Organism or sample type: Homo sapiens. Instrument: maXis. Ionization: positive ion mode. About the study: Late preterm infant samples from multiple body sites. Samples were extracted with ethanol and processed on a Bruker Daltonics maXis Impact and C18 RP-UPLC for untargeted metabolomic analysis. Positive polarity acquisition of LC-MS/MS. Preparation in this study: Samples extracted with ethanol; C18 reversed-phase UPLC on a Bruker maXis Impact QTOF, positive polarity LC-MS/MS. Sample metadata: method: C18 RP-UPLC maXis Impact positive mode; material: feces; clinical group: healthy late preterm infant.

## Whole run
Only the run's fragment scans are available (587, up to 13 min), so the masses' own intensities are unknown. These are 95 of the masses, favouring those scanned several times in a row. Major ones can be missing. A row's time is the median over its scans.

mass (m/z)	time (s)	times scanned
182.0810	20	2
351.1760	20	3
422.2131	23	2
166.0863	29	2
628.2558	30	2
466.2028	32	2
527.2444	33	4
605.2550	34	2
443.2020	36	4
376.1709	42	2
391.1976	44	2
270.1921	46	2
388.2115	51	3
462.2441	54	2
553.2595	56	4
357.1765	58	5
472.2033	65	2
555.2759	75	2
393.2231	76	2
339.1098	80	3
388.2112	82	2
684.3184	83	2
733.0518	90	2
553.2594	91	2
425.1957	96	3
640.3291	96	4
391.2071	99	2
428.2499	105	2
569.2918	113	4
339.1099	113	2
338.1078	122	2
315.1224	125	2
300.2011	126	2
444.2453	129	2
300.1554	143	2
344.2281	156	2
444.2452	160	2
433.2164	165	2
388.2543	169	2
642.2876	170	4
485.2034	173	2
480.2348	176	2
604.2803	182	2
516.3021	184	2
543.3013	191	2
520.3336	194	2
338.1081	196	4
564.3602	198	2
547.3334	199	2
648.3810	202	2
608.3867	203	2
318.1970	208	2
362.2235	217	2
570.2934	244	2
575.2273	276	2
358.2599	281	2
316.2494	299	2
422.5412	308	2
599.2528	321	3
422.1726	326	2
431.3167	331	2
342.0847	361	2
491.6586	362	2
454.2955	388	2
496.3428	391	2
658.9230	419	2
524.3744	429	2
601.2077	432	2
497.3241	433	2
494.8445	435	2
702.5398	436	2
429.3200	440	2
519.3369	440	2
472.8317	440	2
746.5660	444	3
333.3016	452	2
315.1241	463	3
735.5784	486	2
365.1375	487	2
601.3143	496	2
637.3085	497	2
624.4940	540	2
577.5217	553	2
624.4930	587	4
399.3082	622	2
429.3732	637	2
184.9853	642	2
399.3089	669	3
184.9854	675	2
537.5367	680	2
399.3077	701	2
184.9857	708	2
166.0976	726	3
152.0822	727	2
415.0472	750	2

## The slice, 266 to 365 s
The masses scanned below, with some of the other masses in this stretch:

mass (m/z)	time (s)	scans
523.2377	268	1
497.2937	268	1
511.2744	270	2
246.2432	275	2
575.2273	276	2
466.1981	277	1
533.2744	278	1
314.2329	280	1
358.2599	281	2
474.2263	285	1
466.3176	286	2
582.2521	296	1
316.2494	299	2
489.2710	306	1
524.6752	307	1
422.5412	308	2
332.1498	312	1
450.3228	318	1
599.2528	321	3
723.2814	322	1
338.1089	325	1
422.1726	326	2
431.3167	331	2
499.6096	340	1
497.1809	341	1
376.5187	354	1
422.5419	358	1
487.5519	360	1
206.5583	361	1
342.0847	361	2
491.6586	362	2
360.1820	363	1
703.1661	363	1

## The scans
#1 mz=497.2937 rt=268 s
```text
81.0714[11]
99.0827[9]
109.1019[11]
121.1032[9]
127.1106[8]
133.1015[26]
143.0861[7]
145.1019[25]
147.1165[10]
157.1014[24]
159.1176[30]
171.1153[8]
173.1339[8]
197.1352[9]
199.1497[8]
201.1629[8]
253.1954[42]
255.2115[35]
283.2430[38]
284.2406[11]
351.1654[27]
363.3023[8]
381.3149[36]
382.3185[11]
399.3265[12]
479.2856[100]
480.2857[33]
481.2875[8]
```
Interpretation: Composition C27H45O6S+; not identified further. (p = 0.94).
Annotated peaks: 81.0714: C6H9+ | 109.1019: C8H13+ | 133.1015: C10H13+ | 143.0861: C11H11+ | 145.1019: C11H13+ | 147.1165: C11H15+ | 157.1014: C12H13+ | 159.1176: C12H15+ | 173.1339: C13H17+ | 197.1352: C12H21S+ | 199.1497: C15H19+ | 201.1629: C15H21+ | 253.1954: C19H25+ | 255.2115: C19H27+ | 283.2430: C21H31+ | 351.1654: C19H27O4S+ | 399.3265: C27H43O2+ | 479.2856: C27H43O5S+

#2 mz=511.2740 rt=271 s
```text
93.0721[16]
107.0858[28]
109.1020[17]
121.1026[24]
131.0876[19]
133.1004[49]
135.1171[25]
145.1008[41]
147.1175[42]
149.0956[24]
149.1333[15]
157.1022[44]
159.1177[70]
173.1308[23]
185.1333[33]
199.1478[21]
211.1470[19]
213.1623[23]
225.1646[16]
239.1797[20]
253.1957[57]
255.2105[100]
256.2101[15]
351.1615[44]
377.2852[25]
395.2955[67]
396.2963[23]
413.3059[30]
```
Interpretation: Tentative composition C27H43O7S+. (p = 0.51).
Annotated peaks: 107.0858: C8H11+ | 109.1020: C8H13+ | 121.1026: C9H13+ | 133.1004: C10H13+ | 135.1171: C10H15+ | 145.1008: C11H13+ | 147.1175: C11H15+ | 149.0956: C10H13O+ | 149.1333: C11H17+ | 157.1022: C12H13+ | 159.1177: C12H15+ | 185.1333: C14H17+ | 199.1478: C15H19+ | 225.1646: C17H21+ | 239.1797: C18H23+ | 253.1957: C19H25+ | 255.2105: C19H27+ | 351.1615: C19H27O4S+ | 413.3059: C27H41O3+

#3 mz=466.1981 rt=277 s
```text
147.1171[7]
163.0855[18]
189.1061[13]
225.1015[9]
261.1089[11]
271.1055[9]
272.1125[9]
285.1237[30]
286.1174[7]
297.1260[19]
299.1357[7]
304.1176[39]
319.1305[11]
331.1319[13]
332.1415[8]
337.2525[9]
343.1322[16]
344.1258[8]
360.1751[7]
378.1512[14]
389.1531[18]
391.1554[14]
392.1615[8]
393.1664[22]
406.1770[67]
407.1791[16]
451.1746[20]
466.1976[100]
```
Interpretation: Tentative composition C25H28N3O6+. (p = 0.71).
Annotated peaks: 147.1171: C11H15+ | 225.1015: C14H13N2O+ | 261.1089: C10H17N2O6+ | 272.1125: C12H18NO6+ | 285.1237: C16H17N2O3+ | 304.1176: C16H18NO5+ | 319.1305: C16H19N2O5+ | 332.1415: C20H18N3O2+ | 344.1258: C17H18N3O5+ | 389.1531: C23H21N2O4+ | 391.1554: C24H23O5+ | 392.1615: C22H22N3O4+ | 406.1770: C23H24N3O4+ | 466.1976: C25H28N3O6+ (precursor)
Candidates for C25H27N3O6 [M+H]+, with the chance of each: 0.23 Uroerythrin, C=CC1=C(C)C(=O)N=C1C=c1[nH]c(=Cc2[nH]c(O)c(C)c2CCC(=O)O)c(CCC(=O)O)c1C | 0.06 C=CC1=C(C)C(=O)NC1=Cc1[nH]c(C=C2NC(=O)C(C)=C2CCC(=O)O)c(CCC(=O)O)c1C | 0.06 C=CC1=C(C)C(C=c2[nH]c(=Cc3[nH]c(O)c(C)c3CCC(=O)O)c(CCC(=O)O)c2C)=NC1=O | 0.06 C=CC1=C(C)C(=Cc2[nH]c(C=C3NC(=O)C(C)=C3CCC(=O)O)c(CCC(=O)O)c2C)NC1=O | 0.04 C=Cc1c(C=c2[nH]c(=CC3=NC(=O)C(C)=C3CCC(=O)O)c(CCC(=O)O)c2C)[nH]c(O)c1C | 0.55 none of these

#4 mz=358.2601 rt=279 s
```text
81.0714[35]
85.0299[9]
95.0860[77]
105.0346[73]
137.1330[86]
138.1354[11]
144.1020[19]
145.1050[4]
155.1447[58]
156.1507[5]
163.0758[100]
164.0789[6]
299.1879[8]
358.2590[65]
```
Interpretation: C19H36NO5+; most likely C19H35NO5 as [M+H]+. No structure assigned. (p = 0.77).
Annotated peaks: 81.0714: C6H9+ | 85.0299: C4H5O2+ | 95.0860: C7H11+ | 105.0346: C7H5O+ | 137.1330: C10H17+ | 144.1020: C7H14NO2+ | 155.1447: C10H19O+ | 163.0758: C10H11O2+ | 299.1879: C16H27O5+ | 358.2590: C19H36NO5+ (precursor)

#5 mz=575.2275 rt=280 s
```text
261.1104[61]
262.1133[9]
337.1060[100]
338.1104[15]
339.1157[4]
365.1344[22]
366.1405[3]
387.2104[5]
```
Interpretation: Tentative composition C31H36NaO9+. (p = 0.60).
Annotated peaks: 261.1104: C13H18NaO4+ | 365.1344: C20H22NaO5+

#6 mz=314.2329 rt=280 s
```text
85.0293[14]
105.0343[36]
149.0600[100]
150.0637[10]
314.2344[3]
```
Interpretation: Composition C17H32NO4+; not identified further. This scan alone may not settle the call. (p = 0.90).
Annotated peaks: 85.0293: C4H5O2+ | 105.0343: C7H5O+ | 149.0600: C9H9O2+ | 314.2344: C17H32NO4+ (precursor)

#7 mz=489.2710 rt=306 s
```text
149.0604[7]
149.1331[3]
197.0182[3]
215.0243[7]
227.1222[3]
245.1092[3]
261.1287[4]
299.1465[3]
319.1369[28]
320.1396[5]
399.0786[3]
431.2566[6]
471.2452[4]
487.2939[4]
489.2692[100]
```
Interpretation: C22H42NaO10+; most likely C22H42O10 as [M+Na]+. No structure assigned. This scan alone may not settle the call. (p = 0.71).
Annotated peaks: 149.0604: C9H9O2+ | 149.1331: C11H17+ | 261.1287: C19H17O+ | 299.1465: C13H24NaO6+ | 319.1369: C12H24NaO8+ | 489.2692: C22H42NaO10+ (precursor)

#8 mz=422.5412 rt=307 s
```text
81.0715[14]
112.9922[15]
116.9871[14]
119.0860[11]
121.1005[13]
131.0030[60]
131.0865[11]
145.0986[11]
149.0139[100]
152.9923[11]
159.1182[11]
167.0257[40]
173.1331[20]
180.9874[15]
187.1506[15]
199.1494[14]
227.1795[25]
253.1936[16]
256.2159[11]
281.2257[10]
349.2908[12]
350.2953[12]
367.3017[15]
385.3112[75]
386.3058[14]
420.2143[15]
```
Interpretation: Low-mass fragments fit 173.1331 C13H17+, 159.1182 C12H15+, 131.0865 C10H11+, 119.0860 C9H11+.

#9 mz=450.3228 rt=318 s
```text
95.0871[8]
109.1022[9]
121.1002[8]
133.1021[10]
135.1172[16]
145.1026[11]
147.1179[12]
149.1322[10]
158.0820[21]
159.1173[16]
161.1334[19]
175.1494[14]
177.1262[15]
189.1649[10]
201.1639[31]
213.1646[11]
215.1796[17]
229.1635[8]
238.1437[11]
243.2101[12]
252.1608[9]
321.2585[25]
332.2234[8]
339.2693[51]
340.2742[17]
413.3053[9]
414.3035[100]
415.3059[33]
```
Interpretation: Likely Glycoursodeoxycholic acid, CC(CCC(=O)NCC(=O)O)C1CCC2C3C(O)CC4CC(O)CCC4(C)C3CCC12C (C26H43NO5, [M+H]+). (p = 0.83). Class: Steroids and steroid derivatives.
Annotated peaks: 95.0871: C7H11+ | 109.1022: C8H13+ | 133.1021: C10H13+ | 135.1172: C10H15+ | 145.1026: C11H13+ | 147.1179: C11H15+ | 149.1322: C11H17+ | 158.0820: C7H12NO3+ from *C(C)CCC(=O)NCC(=O)O | 159.1173: C12H15+ | 161.1334: C12H17+ | 175.1494: C13H19+ | 189.1649: C14H21+ | 201.1639: C15H21+ | 213.1646: C16H21+ | 215.1796: C16H23+ | 238.1437: C13H20NO3+ | 243.2101: C18H27+ | 252.1608: C14H22NO3+ | 321.2585: C24H33+ | 332.2234: C20H30NO3+ | 339.2693: C24H35O+ | 414.3035: C26H40NO3+
Candidates for C26H43NO5 [M+H]+, with the chance of each: 0.83 Glycoursodeoxycholic acid, CC(CCC(=O)NCC(=O)O)C1CCC2C3C(O)CC4CC(O)CCC4(C)C3CCC12C | 0.03 glycodeoxycholic acid, CC(CCC(=O)NCC(=O)O)C1CCC2C3CCC4CC(O)CCC4(C)C3CC(O)C12C | 0.14 none of these

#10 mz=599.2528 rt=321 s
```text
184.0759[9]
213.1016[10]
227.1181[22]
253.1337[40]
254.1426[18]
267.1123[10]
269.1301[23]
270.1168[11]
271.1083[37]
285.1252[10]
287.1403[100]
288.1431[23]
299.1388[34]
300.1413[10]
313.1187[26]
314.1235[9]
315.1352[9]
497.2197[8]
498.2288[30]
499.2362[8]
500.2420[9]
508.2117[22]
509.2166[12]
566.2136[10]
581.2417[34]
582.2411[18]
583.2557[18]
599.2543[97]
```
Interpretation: Tentative composition C33H35N4O7+. (p = 0.89). Class: Tetrapyrroles and derivatives.
Annotated peaks: 184.0759: C12H10NO+ | 213.1016: C13H13N2O+ | 227.1181: C14H15N2O+ | 253.1337: C16H17N2O+ | 267.1123: C16H15N2O2+ | 269.1301: C16H17N2O2+ | 271.1083: C15H15N2O3+ | 285.1252: C16H17N2O3+ | 287.1403: C16H19N2O3+ | 299.1388: C17H19N2O3+ | 313.1187: C17H17N2O4+ | 315.1352: C17H19N2O4+ | 497.2197: C29H29N4O4+ | 499.2362: C29H31N4O4+ | 500.2420: C31H34NO5+ | 581.2417: C33H33N4O6+ | 599.2543: C33H35N4O7+ (precursor)
Candidates for C33H34N4O7 [M+H]+, with the chance of each: 0.34 C=CC1=C(C)C(=Cc2[nH]c(C(=O)c3[nH]c(C=C4NC(=O)C(C)=C4C=C)c(C)c3CCC(=O)O)c(CCC(=O)O)c2C)NC1=O | 0.66 none of these

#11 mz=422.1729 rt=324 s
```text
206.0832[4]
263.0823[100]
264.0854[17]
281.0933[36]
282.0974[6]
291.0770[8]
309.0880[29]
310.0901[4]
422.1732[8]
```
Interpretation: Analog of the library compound (CC(C)CC(NC(=O)c1cc(-c2ccccn2)nc2ccccc12)C(=O)O); mass difference +58.0055, +C2H2O2. Likely C23H23N3O5, observed as [M+H]+. The link is tentative.
Annotated peaks: 206.0832: C11H12NO3+ | 263.0823: C16H11N2O2+ | 281.0933: C16H13N2O3+ | 291.0770: C17H11N2O3+ | 309.0880: C17H13N2O4+ | 422.1732: C23H24N3O5+ (precursor)

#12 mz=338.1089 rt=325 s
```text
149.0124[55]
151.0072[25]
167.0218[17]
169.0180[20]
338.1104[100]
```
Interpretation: Tentative composition C18H18NaO5+. The selected precursor is its M+1 isotope peak.

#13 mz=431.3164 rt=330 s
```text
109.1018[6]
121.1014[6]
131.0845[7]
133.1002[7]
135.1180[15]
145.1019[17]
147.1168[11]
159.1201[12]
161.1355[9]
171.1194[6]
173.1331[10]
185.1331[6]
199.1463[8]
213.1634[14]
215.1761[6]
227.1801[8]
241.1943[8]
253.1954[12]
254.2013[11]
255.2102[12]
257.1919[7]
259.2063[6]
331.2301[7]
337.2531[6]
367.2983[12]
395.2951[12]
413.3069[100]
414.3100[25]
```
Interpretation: Composition C27H43O4+; not identified further. (p = 1.00). Class: Steroids and steroid derivatives.
Annotated peaks: 109.1018: C8H13+ | 121.1014: C9H13+ | 135.1180: C10H15+ | 145.1019: C11H13+ | 147.1168: C11H15+ | 173.1331: C13H17+ | 185.1331: C14H17+ | 213.1634: C16H21+ | 227.1801: C17H23+ | 241.1943: C18H25+ | 253.1954: C19H25+ | 255.2102: C19H27+ | 257.1919: C18H25O+ | 259.2063: C18H27O+ | 331.2301: C21H31O3+ | 337.2531: C24H33O+ | 367.2983: C26H39O+ | 395.2951: C27H39O2+ | 413.3069: C27H41O3+

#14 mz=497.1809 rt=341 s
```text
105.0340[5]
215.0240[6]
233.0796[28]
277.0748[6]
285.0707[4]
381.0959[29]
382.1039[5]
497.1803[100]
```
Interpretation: C25H30NaO9+; most likely C25H30O9 as [M+Na]+. No structure assigned. (p = 0.89).
Annotated peaks: 105.0340: C7H5O+ | 233.0796: C11H14NaO4+ | 381.0959: C19H18NaO7+ | 497.1803: C25H30NaO9+ (precursor)

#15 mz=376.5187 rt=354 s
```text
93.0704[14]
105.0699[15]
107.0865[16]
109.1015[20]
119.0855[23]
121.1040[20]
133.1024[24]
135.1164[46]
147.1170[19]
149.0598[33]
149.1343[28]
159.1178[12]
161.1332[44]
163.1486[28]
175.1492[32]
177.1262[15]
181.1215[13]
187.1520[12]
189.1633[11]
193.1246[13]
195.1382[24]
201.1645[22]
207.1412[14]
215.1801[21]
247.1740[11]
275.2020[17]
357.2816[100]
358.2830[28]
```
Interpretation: Low-mass fragments fit 163.1486 C12H19+, 161.1332 C12H17+, 159.1178 C12H15+, 149.1343 C11H17+, 147.1170 C11H15+, 133.1024 C10H13+, 109.1015 C8H13+, 107.0865 C8H11+, 105.0699 C8H9+, 93.0704 C7H9+.

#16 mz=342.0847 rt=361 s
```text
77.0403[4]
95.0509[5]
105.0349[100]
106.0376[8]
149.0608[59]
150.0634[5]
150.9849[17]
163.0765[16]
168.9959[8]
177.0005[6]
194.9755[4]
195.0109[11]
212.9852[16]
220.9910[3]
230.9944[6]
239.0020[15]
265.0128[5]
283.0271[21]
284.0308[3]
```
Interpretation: Candidate ion formulas, none certain: C13H17N3O6P+ 0.13.

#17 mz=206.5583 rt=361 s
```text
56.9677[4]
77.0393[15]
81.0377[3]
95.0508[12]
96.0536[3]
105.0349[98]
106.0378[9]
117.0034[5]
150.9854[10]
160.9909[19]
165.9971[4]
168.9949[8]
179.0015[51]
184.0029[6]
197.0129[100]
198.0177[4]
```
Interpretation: Unassigned.

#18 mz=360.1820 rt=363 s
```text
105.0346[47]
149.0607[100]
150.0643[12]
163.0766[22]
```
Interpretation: Tentative composition C20H26NO5+. (p = 0.53).
Annotated peaks: 105.0346: C7H5O+ | 149.0607: C9H9O2+ | 163.0766: C10H11O2+

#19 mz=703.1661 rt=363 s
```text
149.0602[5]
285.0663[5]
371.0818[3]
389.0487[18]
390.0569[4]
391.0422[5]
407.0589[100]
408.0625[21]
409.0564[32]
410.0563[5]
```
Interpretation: Candidate ion formulas, none certain: C28H35N2O17S+ 0.26.

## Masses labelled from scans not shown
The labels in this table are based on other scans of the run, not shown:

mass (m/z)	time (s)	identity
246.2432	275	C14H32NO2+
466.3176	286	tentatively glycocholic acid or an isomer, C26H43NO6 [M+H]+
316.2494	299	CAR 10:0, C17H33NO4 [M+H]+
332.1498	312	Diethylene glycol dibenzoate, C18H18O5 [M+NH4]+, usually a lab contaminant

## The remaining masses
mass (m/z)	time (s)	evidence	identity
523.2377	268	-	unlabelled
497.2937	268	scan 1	C27H45O6S+
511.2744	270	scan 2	tentatively C27H43O7S+
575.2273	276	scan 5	tentatively C31H36NaO9+
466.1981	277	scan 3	tentatively C25H28N3O6+
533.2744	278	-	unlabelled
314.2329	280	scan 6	probably C17H32NO4+
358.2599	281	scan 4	probably C19H35NO5 [M+H]+
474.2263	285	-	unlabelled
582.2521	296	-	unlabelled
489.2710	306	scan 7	probably C22H42O10 [M+Na]+
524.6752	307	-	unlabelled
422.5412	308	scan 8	unlabelled
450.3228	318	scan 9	likely Glycoursodeoxycholic acid, C26H43NO5 [M+H]+
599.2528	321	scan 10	tentatively C33H35N4O7+
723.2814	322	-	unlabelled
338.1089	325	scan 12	perhaps an isotope peak of C18H18NaO5+
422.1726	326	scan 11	probably C23H23N3O5 [M+H]+
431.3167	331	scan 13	C27H43O4+
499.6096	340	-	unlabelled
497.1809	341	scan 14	probably C25H30O9 [M+Na]+
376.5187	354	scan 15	unlabelled
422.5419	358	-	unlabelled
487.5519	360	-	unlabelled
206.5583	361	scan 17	unlabelled
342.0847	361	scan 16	unlabelled
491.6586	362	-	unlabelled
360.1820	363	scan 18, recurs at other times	tentatively C20H26NO5+ (perhaps background, or a peak's tail)
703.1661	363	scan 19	unlabelled